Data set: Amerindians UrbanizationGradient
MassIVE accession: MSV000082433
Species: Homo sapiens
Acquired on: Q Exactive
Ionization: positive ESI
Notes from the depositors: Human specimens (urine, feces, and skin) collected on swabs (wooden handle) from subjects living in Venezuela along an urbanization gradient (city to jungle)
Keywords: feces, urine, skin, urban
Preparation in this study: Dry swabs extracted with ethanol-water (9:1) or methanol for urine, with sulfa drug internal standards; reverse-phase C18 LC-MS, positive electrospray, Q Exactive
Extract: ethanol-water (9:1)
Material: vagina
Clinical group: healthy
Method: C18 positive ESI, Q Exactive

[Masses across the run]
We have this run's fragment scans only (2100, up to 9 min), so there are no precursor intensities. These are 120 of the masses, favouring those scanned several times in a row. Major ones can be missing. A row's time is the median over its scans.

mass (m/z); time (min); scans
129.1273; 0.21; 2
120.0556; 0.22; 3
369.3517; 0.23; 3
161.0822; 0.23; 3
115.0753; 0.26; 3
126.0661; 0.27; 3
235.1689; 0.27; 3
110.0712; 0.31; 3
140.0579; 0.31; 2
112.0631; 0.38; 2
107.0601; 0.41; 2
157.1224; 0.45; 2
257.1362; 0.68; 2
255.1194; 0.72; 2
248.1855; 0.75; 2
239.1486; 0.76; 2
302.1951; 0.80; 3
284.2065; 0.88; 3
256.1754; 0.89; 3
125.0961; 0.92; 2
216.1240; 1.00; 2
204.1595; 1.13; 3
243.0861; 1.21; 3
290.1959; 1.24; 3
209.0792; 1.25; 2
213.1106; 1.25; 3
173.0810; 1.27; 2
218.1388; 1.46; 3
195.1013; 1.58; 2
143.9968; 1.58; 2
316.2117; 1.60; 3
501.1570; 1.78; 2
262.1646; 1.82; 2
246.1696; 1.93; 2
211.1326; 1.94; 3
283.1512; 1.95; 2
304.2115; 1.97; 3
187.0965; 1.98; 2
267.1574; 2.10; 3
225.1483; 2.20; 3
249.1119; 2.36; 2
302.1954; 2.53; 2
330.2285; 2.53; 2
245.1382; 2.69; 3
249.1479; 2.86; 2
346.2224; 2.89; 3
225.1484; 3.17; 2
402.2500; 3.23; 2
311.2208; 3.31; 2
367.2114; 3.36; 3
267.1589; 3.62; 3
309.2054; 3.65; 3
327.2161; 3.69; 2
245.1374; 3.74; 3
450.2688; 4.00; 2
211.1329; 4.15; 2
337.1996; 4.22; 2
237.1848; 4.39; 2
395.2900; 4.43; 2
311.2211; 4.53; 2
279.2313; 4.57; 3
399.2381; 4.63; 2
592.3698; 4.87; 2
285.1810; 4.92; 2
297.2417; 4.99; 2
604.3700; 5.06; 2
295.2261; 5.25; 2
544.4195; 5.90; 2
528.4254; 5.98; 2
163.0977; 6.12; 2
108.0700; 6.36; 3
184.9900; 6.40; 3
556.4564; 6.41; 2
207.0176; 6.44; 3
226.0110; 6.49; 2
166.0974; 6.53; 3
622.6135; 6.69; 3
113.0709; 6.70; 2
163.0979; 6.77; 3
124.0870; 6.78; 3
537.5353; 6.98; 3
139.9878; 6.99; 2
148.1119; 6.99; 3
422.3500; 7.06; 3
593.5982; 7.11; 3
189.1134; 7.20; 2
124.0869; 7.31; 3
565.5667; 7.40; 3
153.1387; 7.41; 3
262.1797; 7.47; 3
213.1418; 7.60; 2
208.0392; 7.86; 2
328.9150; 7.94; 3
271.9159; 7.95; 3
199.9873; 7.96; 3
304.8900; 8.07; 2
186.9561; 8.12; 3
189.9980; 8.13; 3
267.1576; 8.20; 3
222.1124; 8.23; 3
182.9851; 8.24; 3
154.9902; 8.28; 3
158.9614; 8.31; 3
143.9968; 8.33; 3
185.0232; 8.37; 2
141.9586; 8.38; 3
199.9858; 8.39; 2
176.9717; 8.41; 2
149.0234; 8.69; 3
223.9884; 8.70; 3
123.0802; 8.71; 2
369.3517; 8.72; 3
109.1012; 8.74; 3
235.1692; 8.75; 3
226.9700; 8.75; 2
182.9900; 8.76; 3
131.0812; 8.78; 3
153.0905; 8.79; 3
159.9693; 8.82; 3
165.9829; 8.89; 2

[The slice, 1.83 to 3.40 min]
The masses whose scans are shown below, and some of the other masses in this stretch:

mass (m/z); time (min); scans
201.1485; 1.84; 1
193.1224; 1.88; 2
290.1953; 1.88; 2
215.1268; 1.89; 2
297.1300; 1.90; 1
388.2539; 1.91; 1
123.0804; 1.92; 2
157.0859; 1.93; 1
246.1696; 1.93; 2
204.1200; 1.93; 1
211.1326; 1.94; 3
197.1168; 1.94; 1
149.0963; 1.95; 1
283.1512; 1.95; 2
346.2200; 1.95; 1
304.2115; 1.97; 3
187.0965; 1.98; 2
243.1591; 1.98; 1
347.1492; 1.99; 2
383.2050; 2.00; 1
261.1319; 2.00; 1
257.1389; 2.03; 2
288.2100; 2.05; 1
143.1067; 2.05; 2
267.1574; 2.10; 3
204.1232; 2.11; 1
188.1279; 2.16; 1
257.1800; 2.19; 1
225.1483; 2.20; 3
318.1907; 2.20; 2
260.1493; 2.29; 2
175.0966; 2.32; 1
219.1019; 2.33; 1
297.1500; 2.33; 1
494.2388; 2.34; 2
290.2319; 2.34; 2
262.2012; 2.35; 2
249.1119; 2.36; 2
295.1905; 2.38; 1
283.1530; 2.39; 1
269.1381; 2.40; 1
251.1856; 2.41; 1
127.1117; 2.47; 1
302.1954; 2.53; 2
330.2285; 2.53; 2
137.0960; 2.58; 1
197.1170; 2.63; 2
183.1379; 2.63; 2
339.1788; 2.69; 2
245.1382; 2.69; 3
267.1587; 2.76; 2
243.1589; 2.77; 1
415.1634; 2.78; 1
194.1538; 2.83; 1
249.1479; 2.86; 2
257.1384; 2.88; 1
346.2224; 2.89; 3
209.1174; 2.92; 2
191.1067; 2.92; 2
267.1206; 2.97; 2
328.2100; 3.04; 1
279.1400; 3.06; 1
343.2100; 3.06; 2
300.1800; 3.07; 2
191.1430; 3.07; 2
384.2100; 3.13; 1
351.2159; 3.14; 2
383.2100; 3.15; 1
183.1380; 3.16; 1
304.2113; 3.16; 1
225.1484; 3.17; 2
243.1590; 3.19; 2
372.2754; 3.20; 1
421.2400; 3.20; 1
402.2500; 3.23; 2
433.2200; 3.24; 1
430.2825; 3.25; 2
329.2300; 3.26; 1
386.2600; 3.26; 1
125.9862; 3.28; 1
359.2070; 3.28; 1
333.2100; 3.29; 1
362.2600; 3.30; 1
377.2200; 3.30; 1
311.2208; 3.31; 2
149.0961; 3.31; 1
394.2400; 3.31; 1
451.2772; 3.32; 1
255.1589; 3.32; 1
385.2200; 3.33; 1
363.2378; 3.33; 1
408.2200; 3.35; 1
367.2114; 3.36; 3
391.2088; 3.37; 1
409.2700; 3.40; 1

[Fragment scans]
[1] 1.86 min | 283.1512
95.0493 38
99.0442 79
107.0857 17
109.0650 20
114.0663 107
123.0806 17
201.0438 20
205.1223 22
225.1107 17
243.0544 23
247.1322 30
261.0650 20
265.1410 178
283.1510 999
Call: Tentative composition C13H24NaO5+. This scan alone may not settle the call.
Peaks:
- m/z 95.0493 C6H7O+
- m/z 99.0442 C5H7O2+
- m/z 107.0857 C8H11+
- m/z 109.0650 C7H9O+
- m/z 205.1223 C13H17O2+
- m/z 225.1107 C10H18NaO4+ (loss of C3H6O)
- m/z 265.1410 C13H22NaO4+ (loss of H2O)
- m/z 283.1510 C13H24NaO5+ (precursor)

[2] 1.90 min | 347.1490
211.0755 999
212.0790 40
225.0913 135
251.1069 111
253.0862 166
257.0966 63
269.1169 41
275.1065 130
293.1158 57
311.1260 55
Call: [M+H]+ of C19H22O6; a weak lead is Oc1ccc2cc1-c1cc(ccc1O)CC(O)C(O)CC(O)C(O)C2 or something close to it.
Structure candidates for C19H22O6 [M+H]+, most likely first:
- Oc1ccc2cc1-c1cc(ccc1O)CC(O)C(O)CC(O)C(O)C2, p=35%
- Oc1ccc2cc1-c1cc(ccc1O)CC(O)C(O)C(O)CC(O)C2, p=11%
- not listed, p=54%
Peaks:
- m/z 211.0755 C14H11O2+
- m/z 225.0913 C15H13O2+
- m/z 251.1069 C17H15O2+
- m/z 253.0862 C16H13O3+
- m/z 257.0966 C19H13O+
- m/z 269.1169 C17H17O3+ (loss of C2H6O3)
- m/z 275.1065 C19H15O2+
- m/z 293.1158 C19H17O3+ (loss of 3 H2O)

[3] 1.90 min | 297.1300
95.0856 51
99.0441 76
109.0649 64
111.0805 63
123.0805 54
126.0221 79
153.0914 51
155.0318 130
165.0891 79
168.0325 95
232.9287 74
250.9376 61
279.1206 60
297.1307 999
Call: C13H22NaO6+; most likely C13H22O6 as [M+Na]+. No structure assigned. This scan alone may not settle the call.
Peaks:
- m/z 95.0856 C7H11+
- m/z 99.0441 C5H7O2+
- m/z 109.0649 C7H9O+
- m/z 111.0805 C7H11O+
- m/z 153.0914 C9H13O2+
- m/z 155.0318 C5H8NaO4+
- m/z 165.0891 C8H14NaO2+
- m/z 279.1206 C13H20NaO5+ (loss of H2O)
- m/z 297.1307 C13H22NaO6+ (precursor)

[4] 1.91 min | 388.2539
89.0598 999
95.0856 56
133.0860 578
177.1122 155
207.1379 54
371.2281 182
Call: [M+NH4]+ of C16H34O9, probably Octaethylene glycol, OCCOCCOCCOCCOCCOCCOCCOCCO. Likely class: Organooxygen compounds.
Structure candidates for C16H34O9 [M+NH4]+, most likely first:
- Octaethylene glycol, OCCOCCOCCOCCOCCOCCOCCOCCO, p=74%
- not listed, p=26%
Peaks:
- m/z 89.0598 C4H9O2+
- m/z 95.0856 C7H11+
- m/z 177.1122 C8H17O4+
- m/z 207.1379 C13H19O2+
- m/z 371.2281 C16H35O9+ (loss of NH3)

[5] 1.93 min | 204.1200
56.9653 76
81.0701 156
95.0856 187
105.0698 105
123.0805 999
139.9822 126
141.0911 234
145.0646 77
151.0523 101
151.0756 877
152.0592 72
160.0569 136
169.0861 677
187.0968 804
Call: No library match. Formula: undetermined.

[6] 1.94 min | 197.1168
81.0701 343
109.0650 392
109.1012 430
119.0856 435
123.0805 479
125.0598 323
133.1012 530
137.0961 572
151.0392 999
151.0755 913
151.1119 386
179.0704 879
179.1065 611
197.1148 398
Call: Ion formula C11H17O3+; adduct and structure open.
Structure candidates for C11H16O3 [M+H]+, most likely first:
- Loliolide, CC1(C)CC(O)CC2(C)OC(=O)C=C12, p=10%
- not listed, p=90%
Peaks:
- m/z 81.0701 C6H9+
- m/z 109.0650 C7H9O+ (loss of C4H8O2)
- m/z 109.1012 C8H13+ (loss of C3H4O3)
- m/z 119.0856 C9H11+ (loss of C2H6O3)
- m/z 125.0598 C7H9O2+ (loss of C4H8O)
- m/z 137.0961 C9H13O+ (loss of C2H4O2)
- m/z 151.0755 C9H11O2+ (loss of C2H6O)
- m/z 151.1119 C10H15O+ (loss of CH2O2)
- m/z 179.1065 C11H15O2+ (loss of H2O)

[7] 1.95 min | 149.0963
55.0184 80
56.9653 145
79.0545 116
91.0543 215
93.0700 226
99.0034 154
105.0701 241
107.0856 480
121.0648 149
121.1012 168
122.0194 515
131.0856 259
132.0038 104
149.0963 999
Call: Ion formula C10H13O+; adduct and structure open.
Peaks:
- m/z 55.0184 C3H3O+ (loss of C7H10)
- m/z 79.0545 C6H7+ (loss of C4H6O)
- m/z 91.0543 C7H7+ (loss of C3H6O)
- m/z 93.0700 C7H9+ (loss of C3H4O)
- m/z 105.0701 C8H9+ (loss of C2H4O)
- m/z 107.0856 C8H11+ (loss of C2H2O)
- m/z 121.0648 C8H9O+ (loss of C2H4)
- m/z 131.0856 C10H11+ (loss of H2O)
- m/z 149.0963 C10H13O+ (precursor)

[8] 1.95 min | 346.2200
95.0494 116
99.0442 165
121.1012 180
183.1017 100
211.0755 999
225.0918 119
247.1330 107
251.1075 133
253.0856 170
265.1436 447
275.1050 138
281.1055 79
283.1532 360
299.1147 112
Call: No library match. Formula: undetermined. Low-mass fragments fit 95.0494 C6H7O+.

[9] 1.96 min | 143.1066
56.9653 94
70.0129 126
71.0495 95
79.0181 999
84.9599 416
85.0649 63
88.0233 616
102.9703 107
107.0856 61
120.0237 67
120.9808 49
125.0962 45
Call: C8H15O2+; most likely C8H14O2 as [M+H]+. No structure assigned. Some main peaks are unassigned, so the spectrum may be mixed.

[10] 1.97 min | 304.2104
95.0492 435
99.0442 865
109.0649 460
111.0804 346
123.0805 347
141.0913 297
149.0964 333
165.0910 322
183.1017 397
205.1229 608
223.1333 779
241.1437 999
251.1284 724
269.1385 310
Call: Tentatively the lipid CAR 8:0;O (C15H29NO5, [M+H]+). This scan alone may not settle the call.
Peaks:
- m/z 95.0492 C6H7O+
- m/z 99.0442 C5H7O2+
- m/z 109.0649 C7H9O+
- m/z 111.0804 C7H11O+
- m/z 141.0913 C8H13O2+
- m/z 149.0964 C10H13O+
- m/z 165.0910 C10H13O2+
- m/z 205.1229 C13H17O2+
- m/z 223.1333 C13H19O3+
- m/z 241.1437 C13H21O4+

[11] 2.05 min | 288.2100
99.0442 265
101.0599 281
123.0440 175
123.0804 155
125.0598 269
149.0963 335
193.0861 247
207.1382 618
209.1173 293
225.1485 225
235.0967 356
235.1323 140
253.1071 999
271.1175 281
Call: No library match. Formula: undetermined.

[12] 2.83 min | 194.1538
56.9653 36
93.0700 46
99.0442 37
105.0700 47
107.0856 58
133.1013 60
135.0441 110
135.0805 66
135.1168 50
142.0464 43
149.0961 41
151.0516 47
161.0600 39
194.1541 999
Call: Tentative composition C12H20NO+.
Structure candidates for C12H19NO [M+H]+, most likely first:
- N-(1-adamantyl)acetamide, CC(=O)NC12CC3CC(CC(C3)C1)C2, p=17%
- Cc1cc2c(o1)C(CCN)C(C)CC2, p=7%
- CNCC1c2cc(C)oc2CCC1C, p=6%
- not listed, p=70%
Peaks:
- m/z 93.0700 C7H9+
- m/z 105.0700 C8H9+ (loss of C4H11NO)
- m/z 107.0856 C8H11+ (loss of C4H9NO)
- m/z 135.1168 C10H15+ (loss of C2H5NO)
- m/z 149.0961 C10H13O+ (loss of C2H7N)
- m/z 194.1541 C12H20NO+ (precursor)

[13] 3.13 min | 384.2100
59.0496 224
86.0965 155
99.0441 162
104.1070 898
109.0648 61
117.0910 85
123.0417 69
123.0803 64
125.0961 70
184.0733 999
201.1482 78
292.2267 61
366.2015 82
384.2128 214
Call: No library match. Formula: undetermined. Low-mass fragments fit 104.1070 C5H14NO+, 86.0965 C5H12N+, 59.0496 C3H7O+. Possible markers: 104.1070 (choline).

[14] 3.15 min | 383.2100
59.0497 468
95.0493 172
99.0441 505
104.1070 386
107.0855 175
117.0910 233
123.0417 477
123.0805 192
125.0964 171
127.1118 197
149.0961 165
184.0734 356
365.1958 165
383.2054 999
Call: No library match. Formula: undetermined. Low-mass fragments fit 107.0855 C8H11+, 104.1070 C5H14NO+, 59.0497 C3H7O+. Possible markers: 104.1070 (choline).

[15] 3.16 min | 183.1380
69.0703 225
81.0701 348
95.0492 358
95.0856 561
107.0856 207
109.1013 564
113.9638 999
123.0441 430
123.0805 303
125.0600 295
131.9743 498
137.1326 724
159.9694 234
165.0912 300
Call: C11H19O2+; most likely C11H18O2 as [M+H]+. No structure assigned.
Peaks:
- m/z 69.0703 C5H9+
- m/z 81.0701 C6H9+
- m/z 95.0492 C6H7O+ (loss of C5H12O)
- m/z 95.0856 C7H11+ (loss of C4H8O2)
- m/z 107.0856 C8H11+ (loss of C3H8O2)
- m/z 109.1013 C8H13+ (loss of C3H6O2)
- m/z 125.0600 C7H9O2+ (loss of C4H10)
- m/z 137.1326 C10H17+ (loss of CH2O2)

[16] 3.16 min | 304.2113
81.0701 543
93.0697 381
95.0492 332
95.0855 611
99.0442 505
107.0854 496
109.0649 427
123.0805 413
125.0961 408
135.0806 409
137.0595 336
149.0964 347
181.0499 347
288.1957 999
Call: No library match. Formula: undetermined. Low-mass fragments fit 95.0855 C7H11+, 93.0697 C7H9+, 81.0701 C6H9+.

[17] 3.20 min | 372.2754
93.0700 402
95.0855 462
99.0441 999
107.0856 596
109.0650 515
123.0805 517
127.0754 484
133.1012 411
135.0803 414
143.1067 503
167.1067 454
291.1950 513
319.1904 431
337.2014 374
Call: C20H38NO5+; most likely C20H34O5 as [M+NH4]+. No structure assigned.
Peaks:
- m/z 93.0700 C7H9+
- m/z 95.0855 C7H11+
- m/z 99.0441 C5H7O2+
- m/z 107.0856 C8H11+
- m/z 109.0650 C7H9O+
- m/z 127.0754 C7H11O2+
- m/z 143.1067 C8H15O2+
- m/z 167.1067 C10H15O2+
- m/z 291.1950 C18H27O3+

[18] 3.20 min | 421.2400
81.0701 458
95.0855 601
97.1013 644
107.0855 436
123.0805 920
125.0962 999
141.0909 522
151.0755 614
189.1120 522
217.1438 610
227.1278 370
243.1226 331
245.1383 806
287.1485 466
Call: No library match. Formula: undetermined. Low-mass fragments fit 107.0855 C8H11+, 97.1013 C7H13+, 95.0855 C7H11+, 81.0701 C6H9+.

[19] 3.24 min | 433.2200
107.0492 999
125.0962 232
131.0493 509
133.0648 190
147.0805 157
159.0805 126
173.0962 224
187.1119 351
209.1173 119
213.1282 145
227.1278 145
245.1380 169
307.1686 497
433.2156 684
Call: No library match. Candidate ion formulas, none certain: C24H33O7+ 0.18; C22H34NaO7+ 0.18.

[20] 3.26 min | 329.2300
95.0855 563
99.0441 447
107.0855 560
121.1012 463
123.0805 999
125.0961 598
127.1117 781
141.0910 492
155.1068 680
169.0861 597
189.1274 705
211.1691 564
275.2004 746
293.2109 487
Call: C18H33O5+; most likely C18H32O5 as [M+H]+. No structure assigned.
Peaks:
- m/z 95.0855 C7H11+
- m/z 99.0441 C5H7O2+
- m/z 107.0855 C8H11+
- m/z 127.1117 C8H15O+
- m/z 141.0910 C8H13O2+
- m/z 155.1068 C9H15O2+
- m/z 169.0861 C9H13O3+
- m/z 211.1691 C13H23O2+
- m/z 275.2004 C18H27O2+ (loss of 3 H2O)
- m/z 293.2109 C18H29O3+ (loss of 2 H2O)

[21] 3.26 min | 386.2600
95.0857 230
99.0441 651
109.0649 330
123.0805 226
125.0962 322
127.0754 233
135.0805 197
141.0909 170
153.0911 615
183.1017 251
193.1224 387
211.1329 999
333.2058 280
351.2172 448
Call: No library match. Formula: undetermined. Low-mass fragments fit 95.0857 C7H11+.

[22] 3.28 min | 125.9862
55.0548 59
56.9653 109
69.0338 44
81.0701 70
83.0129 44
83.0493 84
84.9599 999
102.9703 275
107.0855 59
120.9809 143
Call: Reads as calcium adduct ion (CaC3H4NO2+).

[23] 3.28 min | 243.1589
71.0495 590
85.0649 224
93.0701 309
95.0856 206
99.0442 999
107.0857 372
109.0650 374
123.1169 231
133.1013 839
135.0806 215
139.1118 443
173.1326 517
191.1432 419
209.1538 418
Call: C13H23O4+; most likely C13H22O4 as [M+H]+. No structure assigned.
Peaks:
- m/z 71.0495 C4H7O+
- m/z 85.0649 C5H9O+
- m/z 93.0701 C7H9+
- m/z 95.0856 C7H11+
- m/z 99.0442 C5H7O2+
- m/z 107.0857 C8H11+
- m/z 109.0650 C7H9O+
- m/z 123.1169 C9H15+
- m/z 139.1118 C9H15O+

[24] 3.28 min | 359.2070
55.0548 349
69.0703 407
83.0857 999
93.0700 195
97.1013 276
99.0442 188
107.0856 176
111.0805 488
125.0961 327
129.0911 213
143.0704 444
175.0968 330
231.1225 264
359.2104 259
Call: Tentative composition C18H31O7+.
Structure candidates for C18H30O7 [M+H]+, most likely first:
- 9-[(8-carboxyoctanoyl)oxy]-9-oxononanoic acid, O=C(O)CCCCCCCC(=O)OC(=O)CCCCCCCC(=O)O, p=16%
- not listed, p=84%
Peaks:
- m/z 55.0548 C4H7+
- m/z 69.0703 C5H9+
- m/z 83.0857 C6H11+
- m/z 93.0700 C7H9+
- m/z 97.1013 C7H13+
- m/z 99.0442 C5H7O2+
- m/z 107.0856 C8H11+
- m/z 111.0805 C7H11O+
- m/z 129.0911 C7H13O2+
- m/z 143.0704 C7H11O3+
- m/z 175.0968 C8H15O4+
- m/z 231.1225 C11H19O5+
- m/z 359.2104 C18H31O7+ (precursor)

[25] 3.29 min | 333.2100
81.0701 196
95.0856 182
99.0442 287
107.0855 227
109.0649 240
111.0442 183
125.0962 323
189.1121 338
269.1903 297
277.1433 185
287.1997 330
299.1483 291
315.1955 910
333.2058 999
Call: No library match. Formula: undetermined. Low-mass fragments fit 107.0855 C8H11+, 95.0856 C7H11+, 81.0701 C6H9+.

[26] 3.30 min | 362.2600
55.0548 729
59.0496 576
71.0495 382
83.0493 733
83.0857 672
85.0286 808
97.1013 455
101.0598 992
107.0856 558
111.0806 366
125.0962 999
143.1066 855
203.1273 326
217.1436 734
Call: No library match. Formula: undetermined. Low-mass fragments fit 107.0856 C8H11+, 97.1013 C7H13+, 85.0286 C4H5O2+, 83.0857 C6H11+, 71.0495 C4H7O+, 59.0496 C3H7O+, 55.0548 C4H7+.

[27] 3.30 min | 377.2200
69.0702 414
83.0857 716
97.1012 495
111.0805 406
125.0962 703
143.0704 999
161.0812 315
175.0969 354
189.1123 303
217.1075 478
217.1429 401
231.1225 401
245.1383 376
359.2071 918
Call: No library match. Candidate ion formulas, none certain: C19H29N4O4+ 0.11. Low-mass fragments fit 97.1012 C7H13+, 83.0857 C6H11+, 69.0702 C5H9+.

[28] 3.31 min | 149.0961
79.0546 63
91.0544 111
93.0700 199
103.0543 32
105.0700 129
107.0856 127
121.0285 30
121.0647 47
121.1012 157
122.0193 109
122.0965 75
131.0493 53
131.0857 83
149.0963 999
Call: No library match. Formula: undetermined. Precursor loses H2O to 131.0857, C2H4 to 121.0647, C2H2O to 107.0856, C2H6O to 103.0543. Low-mass fragments fit 131.0857 C10H11+, 107.0856 C8H11+, 105.0700 C8H9+, 103.0543 C8H7+, 93.0700 C7H9+, 91.0544 C7H7+, 79.0546 C6H7+. Possible markers: 91.0544 (benzyl or tropylium).

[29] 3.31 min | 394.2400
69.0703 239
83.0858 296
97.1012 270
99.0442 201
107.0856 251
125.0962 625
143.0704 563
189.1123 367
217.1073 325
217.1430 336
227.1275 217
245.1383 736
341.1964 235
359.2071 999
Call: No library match. Formula: undetermined. Low-mass fragments fit 107.0856 C8H11+, 97.1012 C7H13+, 83.0858 C6H11+, 69.0703 C5H9+.

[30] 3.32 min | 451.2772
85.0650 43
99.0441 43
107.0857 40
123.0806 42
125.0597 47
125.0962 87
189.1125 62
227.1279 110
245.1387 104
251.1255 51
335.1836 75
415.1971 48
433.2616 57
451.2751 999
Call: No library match. Formula: undetermined. Low-mass fragments fit 107.0857 C8H11+.

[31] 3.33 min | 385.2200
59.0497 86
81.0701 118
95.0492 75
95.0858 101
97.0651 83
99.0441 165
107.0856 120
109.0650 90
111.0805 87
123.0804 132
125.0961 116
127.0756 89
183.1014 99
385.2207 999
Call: Tentative composition C20H33O7+. This ion alone may not settle the call.
Peaks:
- m/z 59.0497 C3H7O+
- m/z 81.0701 C6H9+
- m/z 95.0492 C6H7O+
- m/z 95.0858 C7H11+
- m/z 97.0651 C6H9O+
- m/z 99.0441 C5H7O2+
- m/z 107.0856 C8H11+
- m/z 109.0650 C7H9O+
- m/z 111.0805 C7H11O+
- m/z 127.0756 C7H11O2+
- m/z 183.1014 C10H15O3+
- m/z 385.2207 C20H33O7+ (precursor)

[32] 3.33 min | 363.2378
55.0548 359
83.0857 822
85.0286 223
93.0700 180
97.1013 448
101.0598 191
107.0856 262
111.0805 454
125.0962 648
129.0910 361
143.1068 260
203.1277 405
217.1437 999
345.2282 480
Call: Tentative composition C18H35O7+.
Peaks:
- m/z 55.0548 C4H7+
- m/z 83.0857 C6H11+
- m/z 85.0286 C4H5O2+
- m/z 93.0700 C7H9+
- m/z 97.1013 C7H13+
- m/z 101.0598 C5H9O2+
- m/z 107.0856 C8H11+
- m/z 111.0805 C7H11O+
- m/z 129.0910 C7H13O2+
- m/z 143.1068 C8H15O2+
- m/z 203.1277 C10H19O4+
- m/z 217.1437 C11H21O4+
- m/z 345.2282 C18H33O6+ (loss of H2O)

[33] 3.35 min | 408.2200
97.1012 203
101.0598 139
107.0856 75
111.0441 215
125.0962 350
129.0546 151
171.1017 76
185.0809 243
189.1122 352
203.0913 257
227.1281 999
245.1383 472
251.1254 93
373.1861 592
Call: Tentative composition C18H34NO9+.
Peaks:
- m/z 97.1012 C7H13+
- m/z 101.0598 C5H9O2+
- m/z 107.0856 C8H11+
- m/z 111.0441 C6H7O2+
- m/z 129.0546 C6H9O3+
- m/z 171.1017 C9H15O3+
- m/z 185.0809 C9H13O4+
- m/z 189.1122 C9H17O4+
- m/z 203.0913 C9H15O5+
- m/z 227.1281 C12H19O4+
- m/z 245.1383 C12H21O5+
- m/z 373.1861 C18H29O8+ (loss of H2O + NH3)

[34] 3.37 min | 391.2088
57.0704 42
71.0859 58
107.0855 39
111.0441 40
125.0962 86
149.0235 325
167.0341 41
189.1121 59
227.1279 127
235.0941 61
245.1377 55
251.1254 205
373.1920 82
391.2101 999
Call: C20H32NaO6+; most likely C20H32O6 as [M+Na]+. No structure assigned.
Peaks:
- m/z 57.0704 C4H9+
- m/z 71.0859 C5H11+
- m/z 107.0855 C8H11+
- m/z 111.0441 C6H7O2+
- m/z 149.0235 C8H5O3+
- m/z 167.0341 C8H7O4+
- m/z 189.1121 C9H17O4+
- m/z 227.1279 C12H19O4+
- m/z 235.0941 C11H16NaO4+
- m/z 245.1377 C12H21O5+
- m/z 251.1254 C12H20NaO4+
- m/z 391.2101 C20H32NaO6+ (precursor)

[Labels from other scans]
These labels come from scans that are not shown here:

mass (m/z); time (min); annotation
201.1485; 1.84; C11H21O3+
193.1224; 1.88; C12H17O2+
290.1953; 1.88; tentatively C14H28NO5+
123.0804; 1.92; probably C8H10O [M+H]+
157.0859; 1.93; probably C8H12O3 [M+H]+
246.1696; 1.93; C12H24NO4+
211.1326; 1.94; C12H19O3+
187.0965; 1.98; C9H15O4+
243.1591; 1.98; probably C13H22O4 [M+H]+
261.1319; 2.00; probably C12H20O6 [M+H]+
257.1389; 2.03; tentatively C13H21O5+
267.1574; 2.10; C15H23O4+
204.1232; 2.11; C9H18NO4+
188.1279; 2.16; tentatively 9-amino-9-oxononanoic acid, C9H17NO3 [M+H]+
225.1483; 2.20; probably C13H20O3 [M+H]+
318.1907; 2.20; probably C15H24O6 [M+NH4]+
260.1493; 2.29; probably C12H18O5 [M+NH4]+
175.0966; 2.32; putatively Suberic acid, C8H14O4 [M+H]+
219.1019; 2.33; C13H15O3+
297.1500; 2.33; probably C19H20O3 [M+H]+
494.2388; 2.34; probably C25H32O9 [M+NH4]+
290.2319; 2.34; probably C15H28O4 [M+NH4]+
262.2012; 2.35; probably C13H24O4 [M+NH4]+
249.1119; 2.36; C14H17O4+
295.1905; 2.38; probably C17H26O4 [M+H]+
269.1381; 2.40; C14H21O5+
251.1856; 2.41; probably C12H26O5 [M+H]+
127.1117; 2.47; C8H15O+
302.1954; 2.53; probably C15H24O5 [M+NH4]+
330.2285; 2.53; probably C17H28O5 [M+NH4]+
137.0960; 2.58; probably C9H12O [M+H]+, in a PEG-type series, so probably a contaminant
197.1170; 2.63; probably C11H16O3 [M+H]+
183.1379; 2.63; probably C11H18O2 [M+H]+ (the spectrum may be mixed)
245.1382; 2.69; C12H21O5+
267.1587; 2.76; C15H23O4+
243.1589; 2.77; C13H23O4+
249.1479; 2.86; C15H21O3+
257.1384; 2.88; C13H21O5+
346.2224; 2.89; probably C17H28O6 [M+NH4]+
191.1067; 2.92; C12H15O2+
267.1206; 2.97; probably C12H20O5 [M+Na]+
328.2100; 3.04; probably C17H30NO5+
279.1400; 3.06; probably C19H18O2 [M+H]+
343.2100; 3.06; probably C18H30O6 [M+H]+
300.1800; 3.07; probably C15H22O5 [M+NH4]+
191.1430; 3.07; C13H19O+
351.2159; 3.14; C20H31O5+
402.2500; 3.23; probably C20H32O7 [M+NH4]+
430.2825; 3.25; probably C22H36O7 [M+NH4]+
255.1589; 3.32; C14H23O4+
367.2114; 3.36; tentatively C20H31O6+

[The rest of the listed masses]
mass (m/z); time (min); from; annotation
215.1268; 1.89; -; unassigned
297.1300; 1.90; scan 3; probably C13H22O6 [M+Na]+
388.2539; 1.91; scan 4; likely Octaethylene glycol, C16H34O9 [M+NH4]+, usually a lab contaminant
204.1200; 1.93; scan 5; unassigned
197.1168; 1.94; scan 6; C11H17O3+
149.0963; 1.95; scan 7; C10H13O+
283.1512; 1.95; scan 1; tentatively C13H24NaO5+
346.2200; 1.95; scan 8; unassigned
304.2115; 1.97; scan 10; tentatively CAR 8:0;O, C15H29NO5 [M+H]+
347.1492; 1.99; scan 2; tentatively Oc1ccc2cc1-c1cc(ccc1O)CC(O)C(O)CC(O)C(O)C2 or an isomer, C19H22O6 [M+H]+
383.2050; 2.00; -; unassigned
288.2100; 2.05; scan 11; unassigned
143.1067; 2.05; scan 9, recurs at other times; probably C8H14O2 [M+H]+ (the spectrum may be mixed) (perhaps background, or a peak's tail)
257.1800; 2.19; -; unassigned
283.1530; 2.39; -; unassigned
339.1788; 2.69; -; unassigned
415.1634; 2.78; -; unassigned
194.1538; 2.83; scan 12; tentatively C12H20NO+
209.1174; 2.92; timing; probably [M+H-2H2O]+ of the molecule that gives 267.1206 (C12H20O5)
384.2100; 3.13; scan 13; unassigned
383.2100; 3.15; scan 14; unassigned
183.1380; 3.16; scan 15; probably C11H18O2 [M+H]+
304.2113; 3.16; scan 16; unassigned
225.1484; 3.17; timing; probably [M+H-H2O]+ of the molecule that gives 243.1590 (C13H22O4)
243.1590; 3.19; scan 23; probably C13H22O4 [M+H]+
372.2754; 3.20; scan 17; probably C20H34O5 [M+NH4]+
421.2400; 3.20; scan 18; unassigned
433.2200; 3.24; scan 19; unassigned
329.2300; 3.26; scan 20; probably C18H32O5 [M+H]+
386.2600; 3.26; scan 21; unassigned
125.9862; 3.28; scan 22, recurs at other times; probably a calcium adduct ion (perhaps background, or a peak's tail)
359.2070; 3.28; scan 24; tentatively C18H31O7+
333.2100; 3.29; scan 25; unassigned
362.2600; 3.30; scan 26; unassigned
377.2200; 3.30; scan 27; unassigned
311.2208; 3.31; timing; probably [M+H-H2O]+ of the molecule that gives 329.2300 (C18H32O5)
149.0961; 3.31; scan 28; unassigned
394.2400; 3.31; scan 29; unassigned
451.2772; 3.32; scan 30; unassigned
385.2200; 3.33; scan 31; tentatively C20H33O7+
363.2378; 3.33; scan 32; tentatively C18H35O7+
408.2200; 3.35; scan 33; tentatively C18H34NO9+
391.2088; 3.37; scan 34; probably C20H32O6 [M+Na]+
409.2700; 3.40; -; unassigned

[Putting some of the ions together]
- At 2.97 min, 2 masses probably come from one molecule, C12H20O5: 267.1206 [M+Na]+ and 209.1174 [M+H-2H2O]+.
- At 3.19 min, 2 masses probably come from one molecule, C13H22O4: 243.1590 [M+H]+ and 225.1484 [M+H-H2O]+.
- At 3.26 min, 2 masses probably come from one molecule, C18H32O5: 329.2300 [M+H]+ and 311.2208 [M+H-H2O]+.